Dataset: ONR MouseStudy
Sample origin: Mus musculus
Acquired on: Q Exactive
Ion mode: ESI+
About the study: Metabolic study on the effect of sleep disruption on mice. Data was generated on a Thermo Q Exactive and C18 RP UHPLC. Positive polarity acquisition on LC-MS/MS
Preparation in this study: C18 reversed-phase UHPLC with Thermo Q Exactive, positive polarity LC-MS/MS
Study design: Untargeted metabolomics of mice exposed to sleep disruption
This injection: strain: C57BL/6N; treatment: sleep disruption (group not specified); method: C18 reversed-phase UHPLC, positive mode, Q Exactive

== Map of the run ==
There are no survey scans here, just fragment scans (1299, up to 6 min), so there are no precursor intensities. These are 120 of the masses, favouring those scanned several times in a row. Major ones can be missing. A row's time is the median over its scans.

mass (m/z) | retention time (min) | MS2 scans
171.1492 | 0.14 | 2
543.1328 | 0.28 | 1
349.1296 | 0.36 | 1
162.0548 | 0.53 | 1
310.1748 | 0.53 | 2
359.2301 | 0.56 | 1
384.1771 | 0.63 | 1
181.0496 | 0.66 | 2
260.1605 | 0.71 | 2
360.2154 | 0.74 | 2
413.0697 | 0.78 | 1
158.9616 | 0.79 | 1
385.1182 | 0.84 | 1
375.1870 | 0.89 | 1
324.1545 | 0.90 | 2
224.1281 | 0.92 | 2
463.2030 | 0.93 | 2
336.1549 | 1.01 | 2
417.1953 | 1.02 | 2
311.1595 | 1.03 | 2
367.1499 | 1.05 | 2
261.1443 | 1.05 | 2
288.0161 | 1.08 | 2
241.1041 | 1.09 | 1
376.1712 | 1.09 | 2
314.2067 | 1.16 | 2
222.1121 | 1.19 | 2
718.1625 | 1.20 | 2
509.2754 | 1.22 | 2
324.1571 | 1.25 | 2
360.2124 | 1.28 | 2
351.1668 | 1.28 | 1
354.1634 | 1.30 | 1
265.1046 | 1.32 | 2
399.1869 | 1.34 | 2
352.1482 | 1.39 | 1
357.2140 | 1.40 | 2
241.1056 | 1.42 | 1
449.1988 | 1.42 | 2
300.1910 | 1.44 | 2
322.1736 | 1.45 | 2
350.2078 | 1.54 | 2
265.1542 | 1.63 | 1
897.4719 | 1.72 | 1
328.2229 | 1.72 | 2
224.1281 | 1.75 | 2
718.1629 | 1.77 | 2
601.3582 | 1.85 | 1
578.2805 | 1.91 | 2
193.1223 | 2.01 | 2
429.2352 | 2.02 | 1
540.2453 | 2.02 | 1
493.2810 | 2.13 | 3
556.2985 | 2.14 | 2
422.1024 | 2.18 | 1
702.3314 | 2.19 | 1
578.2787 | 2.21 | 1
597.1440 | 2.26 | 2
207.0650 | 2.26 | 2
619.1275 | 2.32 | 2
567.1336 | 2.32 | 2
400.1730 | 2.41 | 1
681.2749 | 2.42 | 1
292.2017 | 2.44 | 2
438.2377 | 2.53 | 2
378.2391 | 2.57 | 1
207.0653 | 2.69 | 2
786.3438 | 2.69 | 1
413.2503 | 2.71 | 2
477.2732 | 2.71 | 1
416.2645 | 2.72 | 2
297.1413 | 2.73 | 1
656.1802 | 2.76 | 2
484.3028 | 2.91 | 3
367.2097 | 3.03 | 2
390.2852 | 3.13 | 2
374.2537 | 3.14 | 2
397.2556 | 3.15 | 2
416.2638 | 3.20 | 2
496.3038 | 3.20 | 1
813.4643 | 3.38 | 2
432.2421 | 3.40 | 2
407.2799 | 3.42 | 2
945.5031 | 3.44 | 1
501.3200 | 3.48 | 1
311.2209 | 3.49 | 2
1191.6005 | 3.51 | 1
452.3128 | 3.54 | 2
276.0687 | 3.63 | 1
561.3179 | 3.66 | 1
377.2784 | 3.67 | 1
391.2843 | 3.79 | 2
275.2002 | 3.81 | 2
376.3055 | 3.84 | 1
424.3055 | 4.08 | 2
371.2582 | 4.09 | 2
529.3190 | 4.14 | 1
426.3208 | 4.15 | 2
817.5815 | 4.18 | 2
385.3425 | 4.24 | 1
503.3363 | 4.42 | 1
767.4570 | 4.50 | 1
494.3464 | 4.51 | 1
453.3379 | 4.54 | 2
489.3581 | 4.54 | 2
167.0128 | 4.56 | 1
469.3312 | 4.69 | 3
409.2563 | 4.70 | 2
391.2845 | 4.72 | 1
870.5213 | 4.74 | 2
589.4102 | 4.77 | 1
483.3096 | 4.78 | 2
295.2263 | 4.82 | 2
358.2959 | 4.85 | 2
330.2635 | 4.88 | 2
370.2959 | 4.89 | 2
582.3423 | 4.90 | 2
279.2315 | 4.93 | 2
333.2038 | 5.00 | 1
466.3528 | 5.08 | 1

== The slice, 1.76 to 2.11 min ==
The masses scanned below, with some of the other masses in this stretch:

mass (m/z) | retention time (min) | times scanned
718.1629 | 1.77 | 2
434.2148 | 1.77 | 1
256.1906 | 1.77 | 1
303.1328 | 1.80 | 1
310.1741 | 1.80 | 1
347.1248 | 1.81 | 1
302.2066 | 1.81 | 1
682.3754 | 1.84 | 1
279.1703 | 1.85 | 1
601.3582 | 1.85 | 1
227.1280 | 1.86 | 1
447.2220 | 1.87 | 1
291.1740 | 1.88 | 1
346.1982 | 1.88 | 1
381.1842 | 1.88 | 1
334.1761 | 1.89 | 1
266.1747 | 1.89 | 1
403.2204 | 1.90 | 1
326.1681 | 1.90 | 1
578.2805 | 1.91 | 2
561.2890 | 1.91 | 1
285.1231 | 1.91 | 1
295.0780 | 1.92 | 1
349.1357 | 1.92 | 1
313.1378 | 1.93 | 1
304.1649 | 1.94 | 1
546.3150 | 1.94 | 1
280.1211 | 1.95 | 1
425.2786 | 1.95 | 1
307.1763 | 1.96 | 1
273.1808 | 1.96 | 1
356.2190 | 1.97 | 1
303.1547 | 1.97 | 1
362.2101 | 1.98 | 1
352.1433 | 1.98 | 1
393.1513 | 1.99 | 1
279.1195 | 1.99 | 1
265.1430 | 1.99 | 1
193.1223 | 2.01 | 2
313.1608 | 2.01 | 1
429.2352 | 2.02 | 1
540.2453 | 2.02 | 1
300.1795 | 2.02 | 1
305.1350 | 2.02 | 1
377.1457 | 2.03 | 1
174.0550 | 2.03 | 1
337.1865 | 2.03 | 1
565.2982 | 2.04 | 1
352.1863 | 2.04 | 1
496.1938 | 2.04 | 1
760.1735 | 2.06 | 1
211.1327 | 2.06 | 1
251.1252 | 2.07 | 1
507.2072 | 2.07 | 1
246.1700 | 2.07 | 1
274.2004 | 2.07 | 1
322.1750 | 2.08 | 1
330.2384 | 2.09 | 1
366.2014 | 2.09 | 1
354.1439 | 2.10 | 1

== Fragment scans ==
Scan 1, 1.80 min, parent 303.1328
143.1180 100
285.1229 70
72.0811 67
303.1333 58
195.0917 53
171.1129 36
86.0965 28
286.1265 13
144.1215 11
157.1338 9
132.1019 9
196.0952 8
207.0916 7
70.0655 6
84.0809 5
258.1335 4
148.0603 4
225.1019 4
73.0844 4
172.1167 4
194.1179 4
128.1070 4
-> Ion formula C16H19N2O4+; adduct and structure open. (p = 0.96).
Assigned peaks:
  m/z 70.0655 C4H8N+
  m/z 72.0811 C4H10N+
  m/z 84.0809 C5H10N+
  m/z 86.0965 C5H12N+
  m/z 132.1019 C6H14NO2+
  m/z 171.1129 C8H15N2O2+
  m/z 195.0917 C13H11N2+
  m/z 207.0916 C14H11N2+
  m/z 285.1229 C16H17N2O3+ (H2O lost)
  m/z 303.1333 precursor

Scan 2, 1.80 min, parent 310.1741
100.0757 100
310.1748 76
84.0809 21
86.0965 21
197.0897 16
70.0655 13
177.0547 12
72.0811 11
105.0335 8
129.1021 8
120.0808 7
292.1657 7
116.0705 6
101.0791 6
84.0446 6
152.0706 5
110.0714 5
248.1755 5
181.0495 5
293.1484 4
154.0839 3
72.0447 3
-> Best ion formula, uncertain: C13H25N3NaO4+. (p = 0.59).
Assigned peaks:
  m/z 70.0655 C4H8N+
  m/z 72.0811 C4H10N+
  m/z 84.0446 C4H6NO+
  m/z 84.0809 C5H10N+
  m/z 86.0965 C5H12N+
  m/z 100.0757 C5H10NO+
  m/z 105.0335 C7H5O+
  m/z 110.0714 C5H8N3+
  m/z 116.0705 C5H10NO2+
  m/z 120.0808 C8H10N+
  m/z 129.1021 C6H13N2O+
  m/z 152.0706 C8H10NO2+
  m/z 197.0897 C7H14N2NaO3+
  m/z 310.1748 precursor

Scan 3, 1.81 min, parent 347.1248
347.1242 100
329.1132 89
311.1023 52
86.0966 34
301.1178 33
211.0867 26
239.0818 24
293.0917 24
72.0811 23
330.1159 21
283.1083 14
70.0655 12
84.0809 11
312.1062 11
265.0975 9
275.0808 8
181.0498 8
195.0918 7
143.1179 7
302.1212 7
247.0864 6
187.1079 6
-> Best ion formula, uncertain: C17H19N2O6+. (p = 0.69).
Assigned peaks:
  m/z 70.0655 C4H8N+
  m/z 72.0811 C4H10N+
  m/z 84.0809 C5H10N+
  m/z 86.0966 C5H12N+
  m/z 181.0498 C9H9O4+
  m/z 195.0918 C13H11N2+
  m/z 211.0867 C13H11N2O+
  m/z 239.0818 C14H11N2O2+
  m/z 247.0864 C16H11N2O+
  m/z 265.0975 C16H13N2O2+
  m/z 275.0808 C17H11N2O2+
  m/z 283.1083 C16H15N2O3+ (CH2O2 + H2O lost)
  m/z 293.0917 C17H13N2O3+ (3 H2O lost)
  m/z 301.1178 C16H17N2O4+ (CH2O2 lost)
  m/z 311.1023 C17H15N2O4+ (2 H2O lost)
  m/z 329.1132 C17H17N2O5+ (H2O lost)
  m/z 347.1242 precursor
Candidates for C17H18N2O6 [M+H]+, with the chance of each:
  O=C(O)c1cc2c([nH]c3ccccc32)c(C(O)CC(O)C(O)CO)n1 (in silico) (0.11)
  none of these (0.89)

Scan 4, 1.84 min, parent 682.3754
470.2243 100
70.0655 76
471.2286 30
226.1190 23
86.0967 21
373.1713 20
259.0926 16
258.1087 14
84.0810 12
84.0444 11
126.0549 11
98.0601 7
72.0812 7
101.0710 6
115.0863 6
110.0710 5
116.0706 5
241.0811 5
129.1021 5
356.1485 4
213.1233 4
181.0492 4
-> By mass alone: 116.0706 C5H10NO2+, 115.0863 C5H11N2O+, 110.0710 C5H8N3+, 101.0710 C4H9N2O+, 86.0967 C5H12N+, 84.0810 C5H10N+, 84.0444 C4H6NO+, 72.0812 C4H10N+, 70.0655 C4H8N+.

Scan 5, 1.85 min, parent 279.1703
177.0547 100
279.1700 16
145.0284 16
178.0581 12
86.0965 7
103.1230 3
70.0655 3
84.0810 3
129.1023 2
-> Likely Feruloylcadaverine, COc1cc(C=CC(=O)NCCCCCN)ccc1O (C15H22N2O3, [M+H]+). (p = 0.71). Likely class: Cinnamic acids and derivatives.
Assigned peaks:
  m/z 86.0965 C5H12N+ (*CCCCCN)
  m/z 145.0284 C9H5O2+
  m/z 177.0547 C10H9O3+ feruloyl acylium
  m/z 279.1700 precursor
Candidates for C15H22N2O3 [M+H]+, with the chance of each:
  Feruloylcadaverine, COc1cc(C=CC(=O)NCCCCCN)ccc1O (0.71)
  none of these (0.29)

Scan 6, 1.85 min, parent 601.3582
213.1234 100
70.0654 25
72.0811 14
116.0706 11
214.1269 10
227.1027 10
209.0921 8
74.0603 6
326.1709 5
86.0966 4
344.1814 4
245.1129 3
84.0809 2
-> Best ion formula, uncertain: C27H49N6O9+. (p = 0.88).
Assigned peaks:
  m/z 70.0654 C4H8N+
  m/z 72.0811 C4H10N+
  m/z 74.0603 C3H8NO+
  m/z 86.0966 C5H12N+
  m/z 116.0706 C5H10NO2+
  m/z 209.0921 C10H13N2O3+
  m/z 213.1234 C10H17N2O3+
  m/z 326.1709 C15H24N3O5+

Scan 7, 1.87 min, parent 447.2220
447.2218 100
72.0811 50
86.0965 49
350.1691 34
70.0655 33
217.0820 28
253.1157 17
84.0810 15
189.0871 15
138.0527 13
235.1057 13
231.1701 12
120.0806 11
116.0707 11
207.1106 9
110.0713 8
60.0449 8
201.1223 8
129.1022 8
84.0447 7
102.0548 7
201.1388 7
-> Likely formula C20H32N4O6 ([M+Na]+, ion C20H32N4NaO6+). (p = 0.93).
Assigned peaks:
  m/z 60.0449 C2H6NO+
  m/z 70.0655 C4H8N+
  m/z 72.0811 C4H10N+
  m/z 84.0447 C4H6NO+
  m/z 84.0810 C5H10N+
  m/z 86.0965 C5H12N+
  m/z 102.0548 C4H8NO2+
  m/z 110.0713 C5H8N3+
  m/z 116.0707 C5H10NO2+
  m/z 120.0806 C8H10N+
  m/z 129.1022 C6H13N2O+
  m/z 138.0527 C5H9NNaO2+
  m/z 189.0871 C7H13N2O4+
  m/z 201.1223 C9H17N2O3+
  m/z 201.1388 C13H17N2+
  m/z 207.1106 C9H16N2NaO2+
  m/z 217.0820 C8H13N2O5+
  m/z 231.1701 C11H23N2O3+
  m/z 235.1057 C10H16N2NaO3+
  m/z 447.2218 precursor
Candidates for C20H32N4O6 [M+Na]+, with the chance of each:
  CC(=O)NC(C)C(=O)NC(C(=O)N1CCCC1C(=O)N1CCCC1C(=O)O)C(C)C (in silico) (0.11)
  none of these (0.89)

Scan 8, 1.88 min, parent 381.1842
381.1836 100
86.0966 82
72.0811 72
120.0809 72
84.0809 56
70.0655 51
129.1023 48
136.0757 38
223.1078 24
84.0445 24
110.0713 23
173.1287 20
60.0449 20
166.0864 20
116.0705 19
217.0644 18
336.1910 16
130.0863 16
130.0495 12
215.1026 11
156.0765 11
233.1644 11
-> By mass alone: 156.0765 C6H10N3O2+, 130.0495 C5H8NO3+, 129.1023 C6H13N2O+, 120.0809 C8H10N+, 116.0705 C5H10NO2+, 86.0966 C5H12N+, 84.0809 C5H10N+, 84.0445 C4H6NO+, 72.0811 C4H10N+, 70.0655 C4H8N+, 60.0449 C2H6NO+. Candidate ion formulas, none certain: C19H29N2O4S+ 0.26.

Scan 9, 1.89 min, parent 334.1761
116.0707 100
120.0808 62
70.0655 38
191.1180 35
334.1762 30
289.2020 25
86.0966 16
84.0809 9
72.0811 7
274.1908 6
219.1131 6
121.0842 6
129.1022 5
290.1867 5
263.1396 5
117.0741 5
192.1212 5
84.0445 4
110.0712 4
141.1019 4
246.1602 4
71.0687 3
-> [M+H]+ of C17H23N3O4; probably Ala-Phe-Pro, CC(N)C(=O)NC(Cc1ccccc1)C(=O)N1CCCC1C(=O)O or a near isomer. (p = 0.72).
Assigned peaks:
  m/z 70.0655 C4H8N+
  m/z 72.0811 C4H10N+
  m/z 84.0445 C4H6NO+
  m/z 84.0809 C5H10N+
  m/z 86.0966 C5H12N+
  m/z 110.0712 C5H8N3+
  m/z 116.0707 C5H10NO2+
  m/z 120.0808 C8H10N+
  m/z 129.1022 C6H13N2O+
  m/z 191.1180 C11H15N2O+
  m/z 219.1131 C12H15N2O2+
  m/z 263.1396 C14H19N2O3+ (C3H5NO lost)
  m/z 290.1867 C16H24N3O2+ (CO2 lost)
  m/z 334.1762 precursor

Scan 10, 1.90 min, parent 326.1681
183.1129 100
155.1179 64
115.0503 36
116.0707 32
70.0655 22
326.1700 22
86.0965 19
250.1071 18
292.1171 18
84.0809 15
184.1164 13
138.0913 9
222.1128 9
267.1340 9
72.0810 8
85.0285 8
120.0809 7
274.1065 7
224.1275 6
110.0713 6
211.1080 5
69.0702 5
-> By mass alone: 120.0809 C8H10N+, 116.0707 C5H10NO2+, 115.0503 C4H7N2O2+, 86.0965 C5H12N+, 85.0285 C4H5O2+, 84.0809 C5H10N+, 72.0810 C4H10N+, 70.0655 C4H8N+, 69.0702 C5H9+.

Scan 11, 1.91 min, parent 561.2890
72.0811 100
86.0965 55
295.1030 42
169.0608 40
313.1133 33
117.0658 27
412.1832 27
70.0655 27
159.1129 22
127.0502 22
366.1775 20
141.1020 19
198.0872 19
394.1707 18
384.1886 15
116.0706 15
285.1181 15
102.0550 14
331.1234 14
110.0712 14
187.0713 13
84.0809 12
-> Likely formula C23H40N6O10 ([M+H]+, ion C23H41N6O10+). (p = 0.95).
Assigned peaks:
  m/z 70.0655 C4H8N+
  m/z 72.0811 C4H10N+
  m/z 84.0809 C5H10N+
  m/z 86.0965 C5H12N+
  m/z 102.0550 C4H8NO2+
  m/z 110.0712 C5H8N3+
  m/z 116.0706 C5H10NO2+
  m/z 117.0658 C4H9N2O2+
  m/z 127.0502 C5H7N2O2+
  m/z 141.1020 C7H13N2O+
  m/z 159.1129 C7H15N2O2+
  m/z 169.0608 C7H9N2O3+
  m/z 187.0713 C7H11N2O4+
  m/z 198.0872 C8H12N3O3+
  m/z 331.1234 C12H19N4O7+
  m/z 394.1707 C16H28NO10+
  m/z 412.1832 C17H26N5O7+

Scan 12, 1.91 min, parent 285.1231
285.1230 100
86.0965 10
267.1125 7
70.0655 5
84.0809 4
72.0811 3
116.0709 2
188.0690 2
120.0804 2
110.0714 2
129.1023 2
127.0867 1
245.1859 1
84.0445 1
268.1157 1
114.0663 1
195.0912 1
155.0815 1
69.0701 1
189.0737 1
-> Ion formula C16H17N2O3+; adduct and structure open. This scan alone may not settle the call. (p = 0.96).
Assigned peaks:
  m/z 69.0701 C5H9+
  m/z 70.0655 C4H8N+
  m/z 72.0811 C4H10N+
  m/z 84.0445 C4H6NO+
  m/z 84.0809 C5H10N+
  m/z 116.0709 C5H10NO2+
  m/z 120.0804 C8H10N+
  m/z 127.0867 C6H11N2O+
  m/z 155.0815 C7H11N2O2+
  m/z 195.0912 C13H11N2+ (C3H6O3 lost)
  m/z 267.1125 C16H15N2O2+ (H2O lost)
  m/z 285.1230 precursor

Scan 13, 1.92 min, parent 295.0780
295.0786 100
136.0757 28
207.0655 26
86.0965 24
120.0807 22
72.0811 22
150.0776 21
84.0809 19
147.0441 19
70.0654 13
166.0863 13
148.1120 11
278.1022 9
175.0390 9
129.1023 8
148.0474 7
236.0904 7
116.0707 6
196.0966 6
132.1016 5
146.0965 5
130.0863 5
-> Likely formula C10H18N2O4S2 ([M+H]+, ion C10H19N2O4S2+). This scan alone may not settle the call. (p = 0.72).
Assigned peaks:
  m/z 70.0654 C4H8N+
  m/z 72.0811 C4H10N+
  m/z 84.0809 C5H10N+
  m/z 86.0965 C5H12N+
  m/z 116.0707 C5H10NO2+
  m/z 120.0807 C8H10N+
  m/z 129.1023 C6H13N2O+
  m/z 130.0863 C6H12NO2+
  m/z 132.1016 C6H14NO2+
  m/z 136.0757 C8H10NO+
  m/z 146.0965 C10H12N+
  m/z 147.0441 C9H7O2+
  m/z 148.1120 C10H14N+
  m/z 166.0863 C9H12NO2+
  m/z 196.0966 C10H14NO3+
  m/z 295.0786 precursor
Candidates for C10H18N2O4S2 [M+H]+, with the chance of each:
  CCC(C)C1=NC(C(=O)NCCS(=O)(=O)O)CS1 (0.34)
  none of these (0.66)

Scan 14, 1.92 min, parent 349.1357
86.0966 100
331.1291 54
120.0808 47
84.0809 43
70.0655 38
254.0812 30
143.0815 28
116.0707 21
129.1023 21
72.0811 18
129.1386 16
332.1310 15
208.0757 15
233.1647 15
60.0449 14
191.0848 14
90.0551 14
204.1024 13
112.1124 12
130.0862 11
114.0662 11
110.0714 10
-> By mass alone: 143.0815 C6H11N2O2+, 129.1386 C7H17N2+, 120.0808 C8H10N+, 116.0707 C5H10NO2+, 112.1124 C7H14N+, 90.0551 C3H8NO2+, 86.0966 C5H12N+, 84.0809 C5H10N+, 72.0811 C4H10N+, 70.0655 C4H8N+, 60.0449 C2H6NO+.

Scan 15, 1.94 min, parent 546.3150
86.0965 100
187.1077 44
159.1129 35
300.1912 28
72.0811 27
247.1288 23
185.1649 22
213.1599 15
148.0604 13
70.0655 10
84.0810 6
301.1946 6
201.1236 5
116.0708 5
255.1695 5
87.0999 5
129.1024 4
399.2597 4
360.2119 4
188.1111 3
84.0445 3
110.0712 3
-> Likely formula C24H43N5O9 ([M+H]+, ion C24H44N5O9+). (p = 0.96). Likely class: Carboxylic acids and derivatives.
Assigned peaks:
  m/z 70.0655 C4H8N+
  m/z 72.0811 C4H10N+
  m/z 84.0810 C5H10N+
  m/z 86.0965 C5H12N+
  m/z 116.0708 C5H10NO2+
  m/z 129.1024 C6H13N2O+
  m/z 148.0604 C5H10NO4+
  m/z 159.1129 C7H15N2O2+
  m/z 185.1649 C10H21N2O+
  m/z 187.1077 C8H15N2O3+
  m/z 201.1236 C9H17N2O3+
  m/z 213.1599 C11H21N2O2+
  m/z 247.1288 C10H19N2O5+
  m/z 255.1695 C13H23N2O3+
  m/z 300.1912 C14H26N3O4+

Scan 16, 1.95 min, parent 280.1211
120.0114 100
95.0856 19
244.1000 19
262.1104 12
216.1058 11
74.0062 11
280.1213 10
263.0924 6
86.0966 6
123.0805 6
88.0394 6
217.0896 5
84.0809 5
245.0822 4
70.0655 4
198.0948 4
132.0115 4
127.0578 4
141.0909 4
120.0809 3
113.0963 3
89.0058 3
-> Likely formula C11H21NO5S ([M+H]+, ion C11H22NO5S+). (p = 0.99). Likely class: Carboxylic acids and derivatives.
Assigned peaks:
  m/z 74.0062 C2H4NS+
  m/z 84.0809 C5H10N+
  m/z 86.0966 C5H12N+
  m/z 88.0394 C3H6NO2+
  m/z 95.0856 C7H11+
  m/z 120.0114 C3H6NO2S+
  m/z 123.0805 C8H11O+
  m/z 216.1058 C10H18NO2S+ (CH2O2 + H2O lost)
  m/z 217.0896 C10H17O3S+ (CH5NO2 lost)
  m/z 244.1000 C11H18NO3S+ (2 H2O lost)
  m/z 262.1104 C11H20NO4S+ (H2O lost)
  m/z 280.1213 precursor
Candidates for C11H21NO5S [M+H]+, with the chance of each:
  CCCCCC(O)C(SCC(N)C(=O)O)C(=O)O (in silico) (0.15)
  none of these (0.85)

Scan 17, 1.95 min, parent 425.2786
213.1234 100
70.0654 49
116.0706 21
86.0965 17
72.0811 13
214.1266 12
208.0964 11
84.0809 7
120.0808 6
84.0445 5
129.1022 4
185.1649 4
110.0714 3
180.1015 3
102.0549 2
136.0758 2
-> Likely formula C21H36N4O5 ([M+H]+, ion C21H37N4O5+). (p = 1.00). Likely class: Polypeptides.
Assigned peaks:
  m/z 70.0654 C4H8N+
  m/z 72.0811 C4H10N+
  m/z 84.0445 C4H6NO+
  m/z 84.0809 C5H10N+
  m/z 86.0965 C5H12N+
  m/z 116.0706 C5H10NO2+
  m/z 120.0808 C8H10N+
  m/z 208.0964 C11H14NO3+
  m/z 213.1234 C10H17N2O3+
Candidates for C21H36N4O5 [M+H]+, with the chance of each:
  CC(C)CC(N)C(=O)NC(C(=O)N1CCCC1C(=O)N1CCCC1C(=O)O)C(C)C (0.08)
  CCC(C)C(N)C(=O)NC(C(=O)N1CCCC1C(=O)N1CCCC1C(=O)O)C(C)C (in silico) (0.05)
  CCC(C)C(NC(=O)C(N)C(C)C)C(=O)N1CCCC1C(=O)N1CCCC1C(=O)O (in silico) (0.04)
  none of these (0.83)

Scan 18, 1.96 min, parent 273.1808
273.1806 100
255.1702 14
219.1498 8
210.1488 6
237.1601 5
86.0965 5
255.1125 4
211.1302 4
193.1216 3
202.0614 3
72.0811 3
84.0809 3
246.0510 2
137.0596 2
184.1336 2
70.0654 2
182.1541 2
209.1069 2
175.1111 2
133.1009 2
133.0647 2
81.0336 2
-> Best ion formula, uncertain: C13H25N2O4+. This scan alone may not settle the call. (p = 0.76).
Assigned peaks:
  m/z 70.0654 C4H8N+
  m/z 72.0811 C4H10N+
  m/z 81.0336 C5H5O+
  m/z 84.0809 C5H10N+
  m/z 86.0965 C5H12N+
  m/z 133.0647 C9H9O+
  m/z 133.1009 C10H13+
  m/z 137.0596 C8H9O2+
  m/z 175.1111 C12H15O+
  m/z 182.1541 C11H20NO+ (C2H5NO3 lost)
  m/z 184.1336 C10H18NO2+ (C3H7NO2 lost)
  m/z 193.1216 C12H17O2+
  m/z 210.1488 C12H20NO2+ (CH5NO2 lost)
  m/z 219.1498 C13H19N2O+ (3 H2O lost)
  m/z 237.1601 C13H21N2O2+ (2 H2O lost)
  m/z 255.1702 C13H23N2O3+ (H2O lost)
  m/z 273.1806 precursor

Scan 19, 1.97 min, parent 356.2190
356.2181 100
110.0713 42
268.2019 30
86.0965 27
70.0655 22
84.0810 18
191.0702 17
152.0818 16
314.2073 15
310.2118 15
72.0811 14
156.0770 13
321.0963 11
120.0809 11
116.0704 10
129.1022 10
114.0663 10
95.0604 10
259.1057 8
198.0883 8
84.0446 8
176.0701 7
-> Best ion formula, uncertain: C17H30N3O5+. (p = 0.78).
Assigned peaks:
  m/z 70.0655 C4H8N+
  m/z 72.0811 C4H10N+
  m/z 84.0446 C4H6NO+
  m/z 84.0810 C5H10N+
  m/z 86.0965 C5H12N+
  m/z 95.0604 C5H7N2+
  m/z 110.0713 C5H8N3+
  m/z 114.0663 C4H8N3O+
  m/z 116.0704 C5H10NO2+
  m/z 120.0809 C8H10N+
  m/z 129.1022 C6H13N2O+
  m/z 152.0818 C7H10N3O+
  m/z 156.0770 C6H10N3O2+
  m/z 176.0701 C10H10NO2+
  m/z 191.0702 C11H11O3+
  m/z 198.0883 C8H12N3O3+
  m/z 268.2019 C14H26N3O2+ (C3H4O3 lost)
  m/z 310.2118 C16H28N3O3+ (CH2O2 lost)
  m/z 314.2073 C15H28N3O4+ (C2H2O lost)
  m/z 356.2181 precursor

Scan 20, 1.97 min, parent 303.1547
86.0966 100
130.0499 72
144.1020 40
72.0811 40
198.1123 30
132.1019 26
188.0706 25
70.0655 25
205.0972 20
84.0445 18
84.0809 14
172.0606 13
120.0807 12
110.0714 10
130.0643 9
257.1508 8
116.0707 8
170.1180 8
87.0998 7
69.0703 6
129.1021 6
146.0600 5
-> Likely formula C13H22N2O6 ([M+H]+, ion C13H23N2O6+). (p = 0.99). Likely class: Carboxylic acids and derivatives.
Assigned peaks:
  m/z 69.0703 C5H9+
  m/z 70.0655 C4H8N+
  m/z 72.0811 C4H10N+
  m/z 84.0445 C4H6NO+
  m/z 84.0809 C5H10N+
  m/z 86.0966 C5H12N+
  m/z 116.0707 C5H10NO2+
  m/z 120.0807 C8H10N+
  m/z 129.1021 C6H13N2O+
  m/z 130.0499 C5H8NO3+
  m/z 130.0643 C9H8N+
  m/z 132.1019 C6H14NO2+
  m/z 144.1020 C7H14NO2+
  m/z 146.0600 C9H8NO+
  m/z 170.1180 C9H16NO2+
  m/z 172.0606 C7H10NO4+
  m/z 188.0706 C11H10NO2+
  m/z 198.1123 C10H16NO3+
  m/z 205.0972 C11H13N2O2+
  m/z 257.1508 C12H21N2O4+ (CH2O2 lost)

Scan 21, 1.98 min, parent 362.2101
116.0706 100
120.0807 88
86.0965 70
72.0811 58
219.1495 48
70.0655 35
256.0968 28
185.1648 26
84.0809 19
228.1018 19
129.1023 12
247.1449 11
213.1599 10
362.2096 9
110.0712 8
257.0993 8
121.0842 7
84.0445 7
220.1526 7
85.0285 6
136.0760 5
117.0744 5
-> Likely formula C16H31N3O4S ([M+H]+, ion C16H32N3O4S+). This scan alone may not settle the call. (p = 0.81).
Assigned peaks:
  m/z 70.0655 C4H8N+
  m/z 72.0811 C4H10N+
  m/z 84.0445 C4H6NO+
  m/z 84.0809 C5H10N+
  m/z 85.0285 C4H5O2+
  m/z 86.0965 C5H12N+
  m/z 110.0712 C5H8N3+
  m/z 116.0706 C5H10NO2+
  m/z 120.0807 C8H10N+
  m/z 129.1023 C6H13N2O+
  m/z 136.0760 C8H10NO+
  m/z 185.1648 C10H21N2O+
  m/z 213.1599 C11H21N2O2+
  m/z 219.1495 C13H19N2O+
  m/z 228.1018 C6H18N3O4S+
  m/z 247.1449 C14H19N2O2+
  m/z 362.2096 precursor

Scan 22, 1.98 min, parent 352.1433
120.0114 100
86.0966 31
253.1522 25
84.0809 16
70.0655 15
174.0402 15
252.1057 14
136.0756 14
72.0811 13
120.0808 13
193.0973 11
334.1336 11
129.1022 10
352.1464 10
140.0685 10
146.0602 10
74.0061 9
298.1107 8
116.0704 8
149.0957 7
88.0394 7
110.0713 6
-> Mass differences fit H2O to 334.1336. By mass alone: 120.0808 C8H10N+, 116.0704 C5H10NO2+, 88.0394 C3H6NO2+, 86.0966 C5H12N+, 84.0809 C5H10N+, 72.0811 C4H10N+, 70.0655 C4H8N+.

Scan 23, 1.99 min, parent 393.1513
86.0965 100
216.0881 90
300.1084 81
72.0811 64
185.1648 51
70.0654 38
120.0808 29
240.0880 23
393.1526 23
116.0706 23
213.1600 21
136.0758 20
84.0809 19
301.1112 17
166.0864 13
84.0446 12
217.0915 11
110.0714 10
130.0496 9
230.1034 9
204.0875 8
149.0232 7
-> Tentatively COC(=O)NC(C(=O)OC)C(O)Cc1c(C)nc2n(C)c3nc[nH]c3c(=O)n12 (C16H20N6O6, [M+H]+). (p = 0.51).
Assigned peaks:
  m/z 70.0654 C4H8N+
  m/z 72.0811 C4H10N+
  m/z 84.0446 C4H6NO+
  m/z 84.0809 C5H10N+
  m/z 86.0965 C5H12N+
  m/z 110.0714 C5H8N3+
  m/z 116.0706 C5H10NO2+
  m/z 120.0808 C8H10N+
  m/z 130.0496 C5H8NO3+
  m/z 136.0758 C8H10NO+
  m/z 149.0232 C8H5O3+
  m/z 166.0864 C9H12NO2+
  m/z 216.0881 C10H10N5O+
  m/z 300.1084 C14H14N5O3+ (C2H7NO3 lost)
  m/z 393.1526 precursor
Candidates for C16H20N6O6 [M+H]+, with the chance of each:
  COC(=O)NC(C(=O)OC)C(O)Cc1c(C)nc2n(C)c3nc[nH]c3c(=O)n12 (0.51)
  none of these (0.49)

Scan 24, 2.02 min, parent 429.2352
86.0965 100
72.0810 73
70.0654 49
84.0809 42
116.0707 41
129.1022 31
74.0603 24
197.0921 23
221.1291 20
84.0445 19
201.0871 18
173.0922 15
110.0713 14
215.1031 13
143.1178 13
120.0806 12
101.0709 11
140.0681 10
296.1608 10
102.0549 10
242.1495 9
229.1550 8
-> Best ion formula, uncertain: C19H33N4O7+. (p = 0.78).
Assigned peaks:
  m/z 70.0654 C4H8N+
  m/z 72.0810 C4H10N+
  m/z 74.0603 C3H8NO+
  m/z 84.0445 C4H6NO+
  m/z 84.0809 C5H10N+
  m/z 86.0965 C5H12N+
  m/z 101.0709 C4H9N2O+
  m/z 102.0549 C4H8NO2+
  m/z 110.0713 C5H8N3+
  m/z 116.0707 C5H10NO2+
  m/z 120.0806 C8H10N+
  m/z 129.1022 C6H13N2O+
  m/z 143.1178 C7H15N2O+
  m/z 173.0922 C7H13N2O3+
  m/z 197.0921 C9H13N2O3+
  m/z 201.0871 C8H13N2O4+
  m/z 215.1031 C9H15N2O4+
  m/z 221.1291 C12H17N2O2+
  m/z 229.1550 C11H21N2O3+
  m/z 242.1495 C11H20N3O3+
  m/z 296.1608 C14H22N3O4+

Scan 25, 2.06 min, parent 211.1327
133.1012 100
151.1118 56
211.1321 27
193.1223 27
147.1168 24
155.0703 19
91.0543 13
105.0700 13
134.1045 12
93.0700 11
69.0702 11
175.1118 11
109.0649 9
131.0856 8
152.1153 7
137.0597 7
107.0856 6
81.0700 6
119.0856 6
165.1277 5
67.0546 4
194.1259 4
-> Neutral formula C12H18O3 ([M+H]+); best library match Jasmonic acid, SMILES CCC=CCC1C(=O)CCC1CC(=O)O. No standard was run, so an isomer is possible. Compound class: Lipids and lipid-like molecules > Fatty Acyls.
Assigned peaks:
  m/z 67.0546 C5H7+
  m/z 69.0702 C5H9+ (*CC=CCC)
  m/z 81.0700 C6H9+
  m/z 91.0543 C7H7+
  m/z 93.0700 C7H9+
  m/z 105.0700 C8H9+
  m/z 107.0856 C8H11+
  m/z 109.0649 C7H9O+
  m/z 119.0856 C9H11+ (C3H8O3 lost)
  m/z 131.0856 C10H11+
  m/z 133.1012 C10H13+ (C2H6O3 lost)
  m/z 137.0597 C8H9O2+ (C4H10O lost)
  m/z 147.1168 C11H15+ (CH2O2 + H2O lost)
  m/z 151.1118 C10H15O+ (*C1CCC(=O)C1CC=CCC)
  m/z 155.0703 C8H11O3+ (*CC1C(=O)CCC1CC(=O)O)
  m/z 165.1277 C11H17O+ (CH2O2 lost)
  m/z 175.1118 C12H15O+ (2 H2O lost)
  m/z 193.1223 C12H17O2+ (H2O lost)
  m/z 211.1321 precursor

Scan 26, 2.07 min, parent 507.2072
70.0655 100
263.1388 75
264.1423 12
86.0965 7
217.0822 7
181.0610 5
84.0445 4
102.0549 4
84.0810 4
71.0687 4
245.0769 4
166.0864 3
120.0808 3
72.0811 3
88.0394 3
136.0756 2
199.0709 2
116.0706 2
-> Ion formula C23H31N4O9+; adduct and structure open. (p = 0.99). Likely class: Polypeptides.
Assigned peaks:
  m/z 70.0655 C4H8N+
  m/z 84.0445 C4H6NO+
  m/z 84.0810 C5H10N+
  m/z 86.0965 C5H12N+
  m/z 102.0549 C4H8NO2+
  m/z 181.0610 C8H9N2O3+
  m/z 217.0822 C8H13N2O5+
  m/z 263.1388 C14H19N2O3+

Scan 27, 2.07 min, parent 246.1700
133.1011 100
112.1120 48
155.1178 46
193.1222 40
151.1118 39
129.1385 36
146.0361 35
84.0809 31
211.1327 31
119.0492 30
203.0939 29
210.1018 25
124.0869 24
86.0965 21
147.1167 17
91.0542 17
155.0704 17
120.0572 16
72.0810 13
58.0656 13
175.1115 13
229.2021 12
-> Ion formula C12H24NO4+; adduct and structure open. (p = 0.99).
Assigned peaks:
  m/z 91.0542 C7H7+
  m/z 119.0492 C8H7O+
  m/z 120.0572 C8H8O+•
  m/z 133.1011 C10H13+
  m/z 147.1167 C11H15+
  m/z 151.1118 C10H15O+
  m/z 175.1115 C12H15O+
  m/z 193.1222 C12H17O2+ (2 H2O + NH3 lost)
  m/z 211.1327 C12H19O3+ (H2O + NH3 lost)

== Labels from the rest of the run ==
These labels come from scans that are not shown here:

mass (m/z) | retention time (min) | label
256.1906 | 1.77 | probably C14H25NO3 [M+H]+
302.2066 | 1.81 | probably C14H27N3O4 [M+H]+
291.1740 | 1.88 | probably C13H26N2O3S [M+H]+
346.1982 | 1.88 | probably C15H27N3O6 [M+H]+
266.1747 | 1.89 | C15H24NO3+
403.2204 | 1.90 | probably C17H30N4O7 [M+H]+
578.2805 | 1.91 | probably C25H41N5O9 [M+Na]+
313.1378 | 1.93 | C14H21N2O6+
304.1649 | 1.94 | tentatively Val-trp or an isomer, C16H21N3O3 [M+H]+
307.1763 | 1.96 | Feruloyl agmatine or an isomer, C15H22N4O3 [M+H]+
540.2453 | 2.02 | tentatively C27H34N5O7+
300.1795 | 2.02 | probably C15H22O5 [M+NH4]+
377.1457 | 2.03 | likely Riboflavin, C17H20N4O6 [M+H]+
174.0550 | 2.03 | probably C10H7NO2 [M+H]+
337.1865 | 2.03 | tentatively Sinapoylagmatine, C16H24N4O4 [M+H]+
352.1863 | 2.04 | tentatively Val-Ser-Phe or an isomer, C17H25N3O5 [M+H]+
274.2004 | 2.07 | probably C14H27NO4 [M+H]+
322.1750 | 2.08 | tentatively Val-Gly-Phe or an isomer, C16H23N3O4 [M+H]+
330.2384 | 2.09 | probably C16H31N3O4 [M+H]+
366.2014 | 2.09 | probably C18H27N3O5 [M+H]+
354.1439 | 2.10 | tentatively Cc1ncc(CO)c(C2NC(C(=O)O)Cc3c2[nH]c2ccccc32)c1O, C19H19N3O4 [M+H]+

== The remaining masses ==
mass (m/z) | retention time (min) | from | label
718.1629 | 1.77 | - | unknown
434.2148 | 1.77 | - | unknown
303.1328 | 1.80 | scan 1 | C16H19N2O4+
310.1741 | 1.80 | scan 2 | tentatively C13H25N3NaO4+
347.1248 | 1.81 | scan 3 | tentatively C17H19N2O6+
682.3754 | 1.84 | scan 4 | unknown
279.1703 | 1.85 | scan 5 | likely Feruloylcadaverine, C15H22N2O3 [M+H]+
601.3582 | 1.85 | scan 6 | tentatively C27H49N6O9+
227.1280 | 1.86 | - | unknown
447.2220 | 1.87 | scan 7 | probably C20H32N4O6 [M+Na]+
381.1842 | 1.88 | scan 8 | unknown
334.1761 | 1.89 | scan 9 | likely Ala-Phe-Pro or an isomer, C17H23N3O4 [M+H]+
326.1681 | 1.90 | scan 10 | unknown
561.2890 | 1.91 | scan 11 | probably C23H40N6O10 [M+H]+
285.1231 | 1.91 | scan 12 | probably C16H17N2O3+
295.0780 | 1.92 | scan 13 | probably C10H18N2O4S2 [M+H]+
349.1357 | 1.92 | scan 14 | unknown
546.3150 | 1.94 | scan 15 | probably C24H43N5O9 [M+H]+
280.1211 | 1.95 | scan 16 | probably C11H21NO5S [M+H]+
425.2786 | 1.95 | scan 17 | probably C21H36N4O5 [M+H]+
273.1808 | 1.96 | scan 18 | tentatively C13H25N2O4+
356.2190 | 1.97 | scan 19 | tentatively C17H30N3O5+
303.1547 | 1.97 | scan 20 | probably C13H22N2O6 [M+H]+
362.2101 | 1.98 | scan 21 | probably C16H31N3O4S [M+H]+
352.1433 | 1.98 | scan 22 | unknown
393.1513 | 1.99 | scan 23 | tentatively COC(=O)NC(C(=O)OC)C(O)Cc1c(C)nc2n(C)c3nc[nH]c3c(=O)n12, C16H20N6O6 [M+H]+
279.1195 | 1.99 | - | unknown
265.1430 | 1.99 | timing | probably [M+H-H2O]+ of the molecule that gives 300.1795 (C15H22O5)
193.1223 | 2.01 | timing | probably [M+H-H2O]+ of the molecule that gives 211.1327 (putatively Jasmonic acid)
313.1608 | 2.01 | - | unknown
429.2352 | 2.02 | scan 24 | tentatively C19H33N4O7+
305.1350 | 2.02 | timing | probably [M+Na]+ of the molecule that gives 300.1795 (C15H22O5)
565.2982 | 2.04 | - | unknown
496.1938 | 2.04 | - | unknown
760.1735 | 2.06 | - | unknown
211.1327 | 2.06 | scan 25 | putatively Jasmonic acid, C12H18O3 [M+H]+
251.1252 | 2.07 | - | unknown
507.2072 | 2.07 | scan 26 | C23H31N4O9+
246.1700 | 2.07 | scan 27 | C12H24NO4+

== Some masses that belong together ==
- At 2.02 min, 3 masses probably come from one molecule, C15H22O5: 300.1795 [M+NH4]+, 305.1350 [M+Na]+ and 265.1430 [M+H-H2O]+.
- At 2.06 min, 2 masses probably come from one molecule, putatively Jasmonic acid (C12H18O3): 211.1327 [M+H]+ and 193.1223 [M+H-H2O]+.